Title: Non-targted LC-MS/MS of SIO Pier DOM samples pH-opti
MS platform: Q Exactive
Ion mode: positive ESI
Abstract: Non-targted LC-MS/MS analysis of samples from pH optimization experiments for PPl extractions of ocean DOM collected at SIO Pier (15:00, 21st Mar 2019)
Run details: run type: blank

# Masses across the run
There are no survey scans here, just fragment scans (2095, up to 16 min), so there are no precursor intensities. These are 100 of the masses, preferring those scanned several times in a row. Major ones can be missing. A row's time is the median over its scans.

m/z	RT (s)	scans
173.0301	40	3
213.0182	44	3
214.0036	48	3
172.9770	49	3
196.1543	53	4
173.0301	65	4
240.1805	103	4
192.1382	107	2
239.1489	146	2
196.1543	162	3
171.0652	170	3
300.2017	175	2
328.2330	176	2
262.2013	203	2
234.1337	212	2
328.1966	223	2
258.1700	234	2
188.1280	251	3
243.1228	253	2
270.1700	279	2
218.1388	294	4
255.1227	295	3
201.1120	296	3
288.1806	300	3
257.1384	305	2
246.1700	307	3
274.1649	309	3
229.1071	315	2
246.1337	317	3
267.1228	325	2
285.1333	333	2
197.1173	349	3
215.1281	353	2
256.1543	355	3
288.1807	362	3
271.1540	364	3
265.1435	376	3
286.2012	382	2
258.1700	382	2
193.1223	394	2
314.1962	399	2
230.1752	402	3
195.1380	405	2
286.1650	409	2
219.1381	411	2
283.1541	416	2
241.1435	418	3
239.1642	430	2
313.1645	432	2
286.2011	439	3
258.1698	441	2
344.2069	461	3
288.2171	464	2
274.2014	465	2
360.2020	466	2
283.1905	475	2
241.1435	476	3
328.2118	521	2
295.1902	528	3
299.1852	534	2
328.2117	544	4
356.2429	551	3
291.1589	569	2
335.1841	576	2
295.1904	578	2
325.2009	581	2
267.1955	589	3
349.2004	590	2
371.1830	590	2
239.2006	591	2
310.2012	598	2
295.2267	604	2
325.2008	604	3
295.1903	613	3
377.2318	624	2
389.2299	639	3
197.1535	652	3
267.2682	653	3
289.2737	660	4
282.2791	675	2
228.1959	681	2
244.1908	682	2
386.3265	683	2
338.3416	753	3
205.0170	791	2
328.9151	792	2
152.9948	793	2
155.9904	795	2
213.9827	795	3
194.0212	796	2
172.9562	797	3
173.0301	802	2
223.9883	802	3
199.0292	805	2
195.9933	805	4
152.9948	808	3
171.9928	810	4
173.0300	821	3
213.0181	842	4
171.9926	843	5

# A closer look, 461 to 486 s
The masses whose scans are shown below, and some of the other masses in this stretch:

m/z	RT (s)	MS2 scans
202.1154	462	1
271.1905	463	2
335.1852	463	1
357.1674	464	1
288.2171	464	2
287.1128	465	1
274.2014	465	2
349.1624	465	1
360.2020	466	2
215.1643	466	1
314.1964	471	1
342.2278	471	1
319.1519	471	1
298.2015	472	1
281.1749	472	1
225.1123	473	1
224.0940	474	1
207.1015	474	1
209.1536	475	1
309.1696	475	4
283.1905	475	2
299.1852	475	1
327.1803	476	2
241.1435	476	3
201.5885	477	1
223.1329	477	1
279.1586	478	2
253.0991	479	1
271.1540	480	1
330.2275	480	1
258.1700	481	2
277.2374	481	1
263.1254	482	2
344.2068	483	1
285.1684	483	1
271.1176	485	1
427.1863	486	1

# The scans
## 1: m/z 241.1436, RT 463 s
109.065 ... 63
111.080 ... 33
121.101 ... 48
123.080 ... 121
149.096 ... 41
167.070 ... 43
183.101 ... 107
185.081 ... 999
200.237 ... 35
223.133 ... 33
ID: C13H21O4+; most likely C13H20O4 as [M+H]+. No structure assigned. Confidence 0.91.
Assigned peaks:
  m/z 185.081 C9H13O4+ (loss of C4H8)
  m/z 183.101 C10H15O3+ (loss of C3H6O)
  m/z 167.070 C9H11O3+ (loss of C4H10O)
  m/z 149.096 C10H13O+ (loss of C3H8O3)
  m/z 121.101 C9H13+
  m/z 109.065 C7H9O+

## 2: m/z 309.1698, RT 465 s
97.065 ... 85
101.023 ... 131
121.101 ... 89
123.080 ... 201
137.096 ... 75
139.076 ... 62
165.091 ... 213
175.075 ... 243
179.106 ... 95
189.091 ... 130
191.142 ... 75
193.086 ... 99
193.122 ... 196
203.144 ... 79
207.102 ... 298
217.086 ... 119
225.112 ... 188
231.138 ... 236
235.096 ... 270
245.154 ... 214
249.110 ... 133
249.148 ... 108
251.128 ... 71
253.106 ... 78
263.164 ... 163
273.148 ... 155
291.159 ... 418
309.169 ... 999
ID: Composition C17H25O5+; not identified further. Confidence 0.99.
Assigned peaks:
  m/z 309.169 precursor
  m/z 291.159 C17H23O4+ (loss of H2O)
  m/z 273.148 C17H21O3+ (loss of 2 H2O)
  m/z 263.164 C16H23O3+ (loss of CH2O2)
  m/z 253.106 C13H17O5+ (loss of C4H8)
  m/z 251.128 C14H19O4+ (loss of C3H6O)
  m/z 249.148 C15H21O3+ (loss of C2H4O2)
  m/z 245.154 C16H21O2+ (loss of CH2O2 + H2O)
  m/z 235.096 C13H15O4+ (loss of C4H10O)
  m/z 231.138 C15H19O2+ (loss of C2H6O3)
  m/z 225.112 C12H17O4+ (loss of C5H8O)
  m/z 207.102 C12H15O3+
  m/z 193.122 C12H17O2+
  m/z 193.086 C11H13O3+
  m/z 191.142 C13H19O+
  m/z 189.091 C12H13O2+
  m/z 179.106 C11H15O2+
  m/z 175.075 C11H11O2+
  m/z 165.091 C10H13O2+
  m/z 139.076 C8H11O2+
  m/z 137.096 C9H13O+
  m/z 121.101 C9H13+
  m/z 101.023 C4H5O3+
  m/z 97.065 C6H9O+

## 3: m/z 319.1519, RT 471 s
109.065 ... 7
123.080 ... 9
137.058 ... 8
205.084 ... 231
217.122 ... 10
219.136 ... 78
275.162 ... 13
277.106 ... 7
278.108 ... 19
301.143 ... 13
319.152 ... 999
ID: Candidate ion formulas, none certain: C16H24NaO5+ 0.19. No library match.

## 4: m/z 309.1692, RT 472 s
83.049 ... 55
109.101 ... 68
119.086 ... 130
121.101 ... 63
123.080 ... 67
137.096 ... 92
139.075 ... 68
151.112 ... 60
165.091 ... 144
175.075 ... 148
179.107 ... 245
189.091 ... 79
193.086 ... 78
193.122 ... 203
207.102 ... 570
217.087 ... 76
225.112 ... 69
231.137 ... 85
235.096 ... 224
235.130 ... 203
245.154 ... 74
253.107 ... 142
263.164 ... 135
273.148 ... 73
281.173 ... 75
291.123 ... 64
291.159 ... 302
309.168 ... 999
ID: Composition C17H25O5+; not identified further. Confidence 0.99.
Assigned peaks:
  m/z 309.168 precursor
  m/z 291.159 C17H23O4+ (loss of H2O)
  m/z 273.148 C17H21O3+ (loss of 2 H2O)
  m/z 263.164 C16H23O3+ (loss of CH2O2)
  m/z 253.107 C13H17O5+ (loss of C4H8)
  m/z 245.154 C16H21O2+ (loss of CH2O2 + H2O)
  m/z 235.096 C13H15O4+ (loss of C4H10O)
  m/z 231.137 C15H19O2+ (loss of C2H6O3)
  m/z 225.112 C12H17O4+ (loss of C5H8O)
  m/z 207.102 C12H15O3+
  m/z 193.122 C12H17O2+
  m/z 193.086 C11H13O3+
  m/z 189.091 C12H13O2+
  m/z 179.107 C11H15O2+
  m/z 175.075 C11H11O2+
  m/z 165.091 C10H13O2+
  m/z 151.112 C10H15O+
  m/z 139.075 C8H11O2+
  m/z 137.096 C9H13O+
  m/z 121.101 C9H13+
  m/z 119.086 C9H11+
  m/z 109.101 C8H13+
  m/z 83.049 C5H7O+

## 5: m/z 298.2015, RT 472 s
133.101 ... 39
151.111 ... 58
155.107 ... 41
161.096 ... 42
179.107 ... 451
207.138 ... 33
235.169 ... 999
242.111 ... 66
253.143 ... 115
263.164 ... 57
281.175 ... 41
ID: C16H28NO4+; most likely C16H24O4 as [M+NH4]+. No structure assigned. Confidence 0.95.
Assigned peaks:
  m/z 281.175 C16H25O4+ (loss of NH3)
  m/z 263.164 C16H23O3+ (loss of H2O + NH3)
  m/z 253.143 C14H21O4+ (loss of C2H7N)
  m/z 235.169 C15H23O2+ (loss of CH5NO2)
  m/z 179.107 C11H15O2+
  m/z 161.096 C11H13O+
  m/z 155.107 C9H15O2+
  m/z 151.111 C10H15O+

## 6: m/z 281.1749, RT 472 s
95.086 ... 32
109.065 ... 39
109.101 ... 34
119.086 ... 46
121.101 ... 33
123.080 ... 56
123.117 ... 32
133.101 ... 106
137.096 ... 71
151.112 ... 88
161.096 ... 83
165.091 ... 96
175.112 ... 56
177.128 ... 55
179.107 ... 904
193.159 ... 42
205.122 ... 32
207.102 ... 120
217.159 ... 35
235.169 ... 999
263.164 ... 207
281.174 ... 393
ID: Composition C16H25O4+; not identified further. Confidence 0.99.
Assigned peaks:
  m/z 281.174 precursor
  m/z 263.164 C16H23O3+ (loss of H2O)
  m/z 235.169 C15H23O2+ (loss of CH2O2)
  m/z 207.102 C12H15O3+ (loss of C4H10O)
  m/z 193.159 C13H21O+ (loss of C3H4O3)
  m/z 179.107 C11H15O2+
  m/z 177.128 C12H17O+
  m/z 175.112 C12H15O+
  m/z 165.091 C10H13O2+
  m/z 161.096 C11H13O+
  m/z 151.112 C10H15O+
  m/z 137.096 C9H13O+
  m/z 133.101 C10H13+
  m/z 119.086 C9H11+

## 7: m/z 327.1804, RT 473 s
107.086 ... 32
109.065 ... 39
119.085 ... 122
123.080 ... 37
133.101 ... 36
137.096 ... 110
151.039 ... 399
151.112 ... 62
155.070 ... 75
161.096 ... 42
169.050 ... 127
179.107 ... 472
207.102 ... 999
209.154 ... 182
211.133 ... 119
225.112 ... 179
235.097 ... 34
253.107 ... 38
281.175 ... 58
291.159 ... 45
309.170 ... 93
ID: Composition C17H27O6+; not identified further. Confidence 0.99.
Assigned peaks:
  m/z 309.170 C17H25O5+ (loss of H2O)
  m/z 291.159 C17H23O4+ (loss of 2 H2O)
  m/z 281.175 C16H25O4+ (loss of CH2O2)
  m/z 225.112 C12H17O4+
  m/z 211.133 C12H19O3+
  m/z 209.154 C13H21O2+
  m/z 207.102 C12H15O3+
  m/z 179.107 C11H15O2+
  m/z 169.050 C8H9O4+
  m/z 161.096 C11H13O+
  m/z 155.070 C8H11O3+
  m/z 151.112 C10H15O+
  m/z 151.039 C8H7O3+
  m/z 137.096 C9H13O+
  m/z 119.085 C9H11+

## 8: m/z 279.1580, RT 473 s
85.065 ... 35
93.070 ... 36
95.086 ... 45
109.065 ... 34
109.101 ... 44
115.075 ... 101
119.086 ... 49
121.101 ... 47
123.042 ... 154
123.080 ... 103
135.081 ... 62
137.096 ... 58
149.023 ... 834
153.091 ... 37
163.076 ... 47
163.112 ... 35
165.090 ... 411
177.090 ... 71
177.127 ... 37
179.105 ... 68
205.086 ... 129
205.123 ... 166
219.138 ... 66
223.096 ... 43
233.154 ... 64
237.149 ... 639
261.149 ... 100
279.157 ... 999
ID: Candidate ion formulas, none certain: C10H24N4O3P+ 0.55. Top candidate: [M+H]+ of C10H23N4O3P. If C10H24N4O3P+: peaks explained: 223.096 C6H16N4O3P+, 109.101 C8H13+, 95.086 C7H11+, 93.070 C7H9+. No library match.

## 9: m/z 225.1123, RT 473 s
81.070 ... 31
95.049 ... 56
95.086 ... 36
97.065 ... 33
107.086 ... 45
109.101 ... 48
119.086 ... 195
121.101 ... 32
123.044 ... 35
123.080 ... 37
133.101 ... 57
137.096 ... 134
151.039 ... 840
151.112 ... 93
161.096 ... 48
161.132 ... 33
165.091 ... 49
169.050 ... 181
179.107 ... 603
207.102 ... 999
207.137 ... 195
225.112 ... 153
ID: Composition C12H17O4+; not identified further. Confidence 1.00.
Assigned peaks:
  m/z 225.112 precursor
  m/z 207.102 C12H15O3+ (loss of H2O)
  m/z 179.107 C11H15O2+ (loss of CH2O2)
  m/z 169.050 C8H9O4+ (loss of C4H8)
  m/z 165.091 C10H13O2+ (loss of C2H4O2)
  m/z 161.096 C11H13O+ (loss of CH2O2 + H2O)
  m/z 151.112 C10H15O+ (loss of C2H2O3)
  m/z 151.039 C8H7O3+ (loss of C4H10O)
  m/z 137.096 C9H13O+ (loss of C3H4O3)
  m/z 133.101 C10H13+ (loss of C2H4O4)
  m/z 119.086 C9H11+
  m/z 109.101 C8H13+
  m/z 107.086 C8H11+
  m/z 95.049 C6H7O+

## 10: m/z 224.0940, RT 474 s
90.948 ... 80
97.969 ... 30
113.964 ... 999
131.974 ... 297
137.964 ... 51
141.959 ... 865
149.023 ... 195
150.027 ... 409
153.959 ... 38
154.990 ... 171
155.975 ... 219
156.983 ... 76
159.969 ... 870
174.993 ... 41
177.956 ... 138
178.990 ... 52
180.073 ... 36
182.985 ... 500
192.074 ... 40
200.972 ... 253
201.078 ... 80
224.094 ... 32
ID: Likely inorganic or metal-containing ion. Confidence 0.80.

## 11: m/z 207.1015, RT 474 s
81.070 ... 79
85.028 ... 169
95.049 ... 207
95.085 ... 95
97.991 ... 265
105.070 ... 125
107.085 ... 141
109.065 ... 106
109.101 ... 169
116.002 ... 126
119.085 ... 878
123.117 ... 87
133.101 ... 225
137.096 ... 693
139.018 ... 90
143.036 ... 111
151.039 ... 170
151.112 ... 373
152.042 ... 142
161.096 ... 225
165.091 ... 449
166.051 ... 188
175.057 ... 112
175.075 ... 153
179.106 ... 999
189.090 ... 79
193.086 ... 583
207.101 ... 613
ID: Composition C12H15O3+; not identified further. Confidence 1.00.
Assigned peaks:
  m/z 207.101 precursor
  m/z 193.086 C11H13O3+ (loss of CH2)
  m/z 189.090 C12H13O2+ (loss of H2O)
  m/z 179.106 C11H15O2+ (loss of CO)
  m/z 175.075 C11H11O2+ (loss of CH4O)
  m/z 165.091 C10H13O2+ (loss of C2H2O)
  m/z 161.096 C11H13O+ (loss of CH2O2)
  m/z 151.112 C10H15O+ (loss of C2O2)
  m/z 151.039 C8H7O3+ (loss of C4H8)
  m/z 137.096 C9H13O+ (loss of C3H2O2)
  m/z 133.101 C10H13+ (loss of C2H2O3)
  m/z 123.117 C9H15+ (loss of C3O3)
  m/z 119.085 C9H11+ (loss of C3H4O3)
  m/z 109.101 C8H13+ (loss of C4H2O3)
  m/z 109.065 C7H9O+ (loss of C5H6O2)
  m/z 107.085 C8H11+
  m/z 105.070 C8H9+
  m/z 95.085 C7H11+
  m/z 95.049 C6H7O+
  m/z 85.028 C4H5O2+
  m/z 81.070 C6H9+

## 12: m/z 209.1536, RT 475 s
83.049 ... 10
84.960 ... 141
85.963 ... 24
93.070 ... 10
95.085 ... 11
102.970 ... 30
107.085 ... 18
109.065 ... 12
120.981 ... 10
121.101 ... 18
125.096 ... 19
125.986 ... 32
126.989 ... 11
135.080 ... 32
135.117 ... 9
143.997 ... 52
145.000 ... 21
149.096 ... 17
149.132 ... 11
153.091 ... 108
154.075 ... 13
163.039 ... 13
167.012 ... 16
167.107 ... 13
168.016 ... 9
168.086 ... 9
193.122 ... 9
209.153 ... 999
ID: Composition C13H21O2+; not identified further. A better scan would help confirm this.

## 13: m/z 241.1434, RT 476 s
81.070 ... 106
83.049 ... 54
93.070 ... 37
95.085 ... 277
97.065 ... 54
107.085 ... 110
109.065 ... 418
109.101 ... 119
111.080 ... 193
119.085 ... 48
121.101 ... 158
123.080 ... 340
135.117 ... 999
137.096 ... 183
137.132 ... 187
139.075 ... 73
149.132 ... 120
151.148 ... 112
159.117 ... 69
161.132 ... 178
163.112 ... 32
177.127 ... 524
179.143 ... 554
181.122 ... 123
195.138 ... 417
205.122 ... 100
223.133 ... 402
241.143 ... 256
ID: Composition C13H21O4+; not identified further. Confidence 1.00.
Assigned peaks:
  m/z 241.143 precursor
  m/z 223.133 C13H19O3+ (loss of H2O)
  m/z 205.122 C13H17O2+ (loss of 2 H2O)
  m/z 195.138 C12H19O2+ (loss of CH2O2)
  m/z 181.122 C11H17O2+ (loss of C2H4O2)
  m/z 179.143 C12H19O+ (loss of CH2O3)
  m/z 177.127 C12H17O+ (loss of CH2O2 + H2O)
  m/z 161.132 C12H17+ (loss of CH4O4)
  m/z 159.117 C12H15+
  m/z 151.148 C11H19+ (loss of C2H2O4)
  m/z 149.132 C11H17+ (loss of C2H4O4)
  m/z 139.075 C8H11O2+
  m/z 137.132 C10H17+
  m/z 137.096 C9H13O+
  m/z 135.117 C10H15+
  m/z 121.101 C9H13+
  m/z 119.085 C9H11+
  m/z 111.080 C7H11O+
  m/z 109.101 C8H13+
  m/z 109.065 C7H9O+
  m/z 107.085 C8H11+
  m/z 97.065 C6H9O+
  m/z 95.085 C7H11+
  m/z 83.049 C5H7O+
  m/z 81.070 C6H9+

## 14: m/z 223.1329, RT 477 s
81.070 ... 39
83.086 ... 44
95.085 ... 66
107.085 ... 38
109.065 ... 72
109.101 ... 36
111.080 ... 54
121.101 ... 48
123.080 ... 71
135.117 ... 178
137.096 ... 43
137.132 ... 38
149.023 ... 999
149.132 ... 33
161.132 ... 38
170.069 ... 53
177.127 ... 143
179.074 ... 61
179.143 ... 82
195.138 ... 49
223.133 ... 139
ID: This mass peaks at the same time as that of scan 1, and the two masses fit one molecule, C13H20O4, as [M+H]+ there and [M+H-H2O]+ here. So this ion is probably C13H19O3+.

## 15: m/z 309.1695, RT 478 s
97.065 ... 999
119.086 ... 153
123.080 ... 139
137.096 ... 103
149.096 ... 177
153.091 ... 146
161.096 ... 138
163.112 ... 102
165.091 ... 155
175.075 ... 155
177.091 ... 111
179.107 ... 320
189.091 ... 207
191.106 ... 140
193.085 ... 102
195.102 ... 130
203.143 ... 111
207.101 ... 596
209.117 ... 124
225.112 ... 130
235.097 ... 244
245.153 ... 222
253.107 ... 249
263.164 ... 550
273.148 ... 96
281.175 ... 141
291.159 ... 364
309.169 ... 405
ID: Composition C17H25O5+; not identified further. Confidence 0.99.
Assigned peaks:
  m/z 309.169 precursor
  m/z 291.159 C17H23O4+ (loss of H2O)
  m/z 281.175 C16H25O4+ (loss of CO)
  m/z 273.148 C17H21O3+ (loss of 2 H2O)
  m/z 263.164 C16H23O3+ (loss of CH2O2)
  m/z 253.107 C13H17O5+ (loss of C4H8)
  m/z 245.153 C16H21O2+ (loss of CH2O2 + H2O)
  m/z 235.097 C13H15O4+ (loss of C4H10O)
  m/z 225.112 C12H17O4+ (loss of C5H8O)
  m/z 209.117 C12H17O3+
  m/z 207.101 C12H15O3+
  m/z 203.143 C14H19O+
  m/z 195.102 C11H15O3+
  m/z 193.085 C11H13O3+
  m/z 191.106 C12H15O2+
  m/z 189.091 C12H13O2+
  m/z 179.107 C11H15O2+
  m/z 177.091 C11H13O2+
  m/z 175.075 C11H11O2+
  m/z 165.091 C10H13O2+
  m/z 163.112 C11H15O+
  m/z 161.096 C11H13O+
  m/z 153.091 C9H13O2+
  m/z 149.096 C10H13O+
  m/z 137.096 C9H13O+
  m/z 119.086 C9H11+
  m/z 97.065 C6H9O+

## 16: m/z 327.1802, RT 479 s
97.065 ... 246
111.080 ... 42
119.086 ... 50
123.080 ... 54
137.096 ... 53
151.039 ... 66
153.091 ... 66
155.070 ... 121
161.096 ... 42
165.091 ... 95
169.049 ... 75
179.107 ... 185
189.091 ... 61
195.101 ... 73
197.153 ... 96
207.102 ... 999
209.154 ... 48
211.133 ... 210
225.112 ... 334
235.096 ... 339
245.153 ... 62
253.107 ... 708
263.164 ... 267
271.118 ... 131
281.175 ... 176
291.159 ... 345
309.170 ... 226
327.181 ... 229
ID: Composition C17H27O6+; not identified further. Confidence 0.98.
Assigned peaks:
  m/z 327.181 precursor
  m/z 309.170 C17H25O5+ (loss of H2O)
  m/z 291.159 C17H23O4+ (loss of 2 H2O)
  m/z 281.175 C16H25O4+ (loss of CH2O2)
  m/z 271.118 C13H19O6+ (loss of C4H8)
  m/z 263.164 C16H23O3+ (loss of CH2O2 + H2O)
  m/z 253.107 C13H17O5+ (loss of C4H10O)
  m/z 245.153 C16H21O2+
  m/z 225.112 C12H17O4+
  m/z 211.133 C12H19O3+
  m/z 209.154 C13H21O2+
  m/z 207.102 C12H15O3+
  m/z 197.153 C12H21O2+
  m/z 195.101 C11H15O3+
  m/z 179.107 C11H15O2+
  m/z 169.049 C8H9O4+
  m/z 165.091 C10H13O2+
  m/z 161.096 C11H13O+
  m/z 155.070 C8H11O3+
  m/z 153.091 C9H13O2+
  m/z 151.039 C8H7O3+
  m/z 137.096 C9H13O+
  m/z 119.086 C9H11+
  m/z 111.080 C7H11O+
  m/z 97.065 C6H9O+

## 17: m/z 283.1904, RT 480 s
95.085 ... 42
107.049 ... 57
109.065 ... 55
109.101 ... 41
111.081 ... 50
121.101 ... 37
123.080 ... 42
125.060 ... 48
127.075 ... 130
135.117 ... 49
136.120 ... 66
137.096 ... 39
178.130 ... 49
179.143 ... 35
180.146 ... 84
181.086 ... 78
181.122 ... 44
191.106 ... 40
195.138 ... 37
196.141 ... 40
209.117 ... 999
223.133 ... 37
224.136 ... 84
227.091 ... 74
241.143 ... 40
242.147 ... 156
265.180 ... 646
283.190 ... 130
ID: C16H27O4+; most likely C16H26O4 as [M+H]+. No structure assigned. Confidence 0.96.
Assigned peaks:
  m/z 283.190 precursor
  m/z 265.180 C16H25O3+ (loss of H2O)
  m/z 241.143 C13H21O4+ (loss of C3H6)
  m/z 209.117 C12H17O3+ (loss of C4H10O)
  m/z 181.122 C11H17O2+
  m/z 181.086 C10H13O3+
  m/z 135.117 C10H15+
  m/z 127.075 C7H11O2+
  m/z 125.060 C7H9O2+
  m/z 111.081 C7H11O+
  m/z 109.101 C8H13+
  m/z 109.065 C7H9O+
  m/z 107.049 C7H7O+
  m/z 95.085 C7H11+

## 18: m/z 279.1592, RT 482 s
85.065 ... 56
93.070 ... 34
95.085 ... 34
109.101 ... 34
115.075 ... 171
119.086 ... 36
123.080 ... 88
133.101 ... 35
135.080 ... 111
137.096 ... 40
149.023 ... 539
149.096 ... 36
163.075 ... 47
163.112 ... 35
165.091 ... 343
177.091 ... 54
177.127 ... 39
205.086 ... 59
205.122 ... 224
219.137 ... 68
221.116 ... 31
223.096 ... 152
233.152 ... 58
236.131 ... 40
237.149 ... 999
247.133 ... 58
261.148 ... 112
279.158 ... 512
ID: C16H23O4+; most likely C16H22O4 as [M+H]+. No structure assigned. Confidence 0.92.
Chance of each structure for C16H22O4 [M+H]+:
  COC1(C)CCc2c(C)c(OC(C)=O)c(C)c(C)c2O1: 19%
  COC(=O)CC1(C)CCc2c(C)c(O)c(C)c(C)c2O1: 10%
  CC(=O)Oc1c(C)c(C)c2c(c1C)CCC(C)(CO)O2: 8%
  alpha-Cehc, Cc1c(C)c2c(c(C)c1O)CCC(C)(CCC(=O)O)O2: 7%
  not listed: 56%
Assigned peaks:
  m/z 279.158 precursor
  m/z 261.148 C16H21O3+ (loss of H2O)
  m/z 247.133 C15H19O3+ (loss of CH4O)
  m/z 237.149 C14H21O3+ (loss of C2H2O)
  m/z 233.152 C15H21O2+ (loss of CH2O2)
  m/z 223.096 C12H15O4+ (loss of C4H8)
  m/z 219.137 C14H19O2+ (loss of C2H4O2)
  m/z 205.122 C13H17O2+ (loss of C3H6O2)
  m/z 205.086 C12H13O3+ (loss of C4H10O)
  m/z 177.091 C11H13O2+
  m/z 165.091 C10H13O2+
  m/z 163.075 C10H11O2+
  m/z 149.023 C8H5O3+
  m/z 135.080 C9H11O+
  m/z 115.075 C6H11O2+
  m/z 85.065 C5H9O+

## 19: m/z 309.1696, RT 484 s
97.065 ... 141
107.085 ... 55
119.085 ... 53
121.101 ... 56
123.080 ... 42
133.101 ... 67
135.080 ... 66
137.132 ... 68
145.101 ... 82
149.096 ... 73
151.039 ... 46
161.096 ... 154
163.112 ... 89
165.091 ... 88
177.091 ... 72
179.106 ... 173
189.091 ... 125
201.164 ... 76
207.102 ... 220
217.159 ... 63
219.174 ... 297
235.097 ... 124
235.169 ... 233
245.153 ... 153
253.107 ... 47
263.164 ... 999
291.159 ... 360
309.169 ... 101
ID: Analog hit: artemisinin | CC1CCC2C(C)C(=O)OC3OC4(C)CCC1C32OO4 | [M+H-H2O]+ | delta +44.0262 | +C2H4O. Ion formula C17H25O5+. The link is tentative.
Assigned peaks:
  m/z 309.169 precursor
  m/z 291.159 C17H23O4+ (loss of H2O)
  m/z 263.164 C16H23O3+ (loss of CH2O2)
  m/z 245.153 C16H21O2+ (loss of CH2O2 + H2O)
  m/z 235.169 C15H23O2+ (loss of C2H2O3)
  m/z 217.159 C15H21O+ (loss of C2H4O4)
  m/z 207.102 C12H15O3+
  m/z 189.091 C12H13O2+
  m/z 179.106 C11H15O2+
  m/z 177.091 C11H13O2+
  m/z 165.091 C10H13O2+
  m/z 163.112 C11H15O+
  m/z 161.096 C11H13O+
  m/z 149.096 C10H13O+
  m/z 145.101 C11H13+
  m/z 135.080 C9H11O+
  m/z 133.101 C10H13+
  m/z 121.101 C9H13+
  m/z 119.085 C9H11+
  m/z 107.085 C8H11+
  m/z 97.065 C6H9O+

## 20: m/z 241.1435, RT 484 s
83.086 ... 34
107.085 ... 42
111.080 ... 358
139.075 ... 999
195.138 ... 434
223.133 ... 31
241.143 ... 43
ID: Composition C13H21O4+; not identified further. Confidence 0.99.
Assigned peaks:
  m/z 241.143 precursor
  m/z 195.138 C12H19O2+ (loss of CH2O2)
  m/z 139.075 C8H11O2+
  m/z 111.080 C7H11O+
  m/z 107.085 C8H11+

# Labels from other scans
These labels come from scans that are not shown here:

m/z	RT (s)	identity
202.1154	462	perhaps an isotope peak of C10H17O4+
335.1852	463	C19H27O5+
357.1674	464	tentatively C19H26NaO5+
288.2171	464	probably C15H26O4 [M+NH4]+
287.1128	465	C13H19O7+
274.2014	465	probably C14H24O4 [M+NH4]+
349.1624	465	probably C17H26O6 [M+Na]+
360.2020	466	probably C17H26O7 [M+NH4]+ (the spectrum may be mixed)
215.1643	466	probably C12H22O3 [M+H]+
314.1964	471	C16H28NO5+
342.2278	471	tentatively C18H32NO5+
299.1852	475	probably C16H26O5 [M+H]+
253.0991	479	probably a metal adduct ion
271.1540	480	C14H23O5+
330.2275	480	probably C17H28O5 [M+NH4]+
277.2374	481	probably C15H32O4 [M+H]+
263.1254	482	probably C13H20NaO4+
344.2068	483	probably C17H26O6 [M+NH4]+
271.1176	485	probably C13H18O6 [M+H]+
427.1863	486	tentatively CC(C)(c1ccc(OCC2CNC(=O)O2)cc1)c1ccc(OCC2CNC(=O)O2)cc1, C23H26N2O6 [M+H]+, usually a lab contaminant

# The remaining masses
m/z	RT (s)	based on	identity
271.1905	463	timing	probably [M+H]+ of the molecule that gives 288.2171 (C15H26O4)
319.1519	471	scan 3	unknown
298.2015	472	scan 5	probably C16H24O4 [M+NH4]+
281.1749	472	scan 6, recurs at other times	C16H25O4+ (perhaps background, or a peak's tail)
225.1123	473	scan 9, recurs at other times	C12H17O4+ (perhaps background, or a peak's tail)
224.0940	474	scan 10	probably an inorganic or metal-containing ion
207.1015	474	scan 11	C12H15O3+
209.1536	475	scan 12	probably C13H21O2+
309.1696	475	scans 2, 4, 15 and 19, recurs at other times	C17H25O5+ (perhaps background, or a peak's tail)
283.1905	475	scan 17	probably C16H26O4 [M+H]+
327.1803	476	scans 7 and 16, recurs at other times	C17H27O6+ (perhaps background, or a peak's tail)
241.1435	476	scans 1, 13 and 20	probably C13H20O4 [M+H]+
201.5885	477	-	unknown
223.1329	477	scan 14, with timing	probably [M+H-H2O]+ of the molecule that gives 241.1435 (C13H20O4)
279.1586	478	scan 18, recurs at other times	probably C16H22O4 [M+H]+ (perhaps background, or a peak's tail)
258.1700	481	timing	probably [M+NH4]+ of the molecule that gives 241.1435 (C13H20O4)
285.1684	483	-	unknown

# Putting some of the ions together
- At 464 s, 2 masses probably come from one molecule, C15H26O4: 288.2171 [M+NH4]+ and 271.1905 [M+H]+.
- At 476 s, 3 masses probably come from one molecule, C13H20O4: 241.1435 [M+H]+, 258.1700 [M+NH4]+ and 223.1329 [M+H-H2O]+.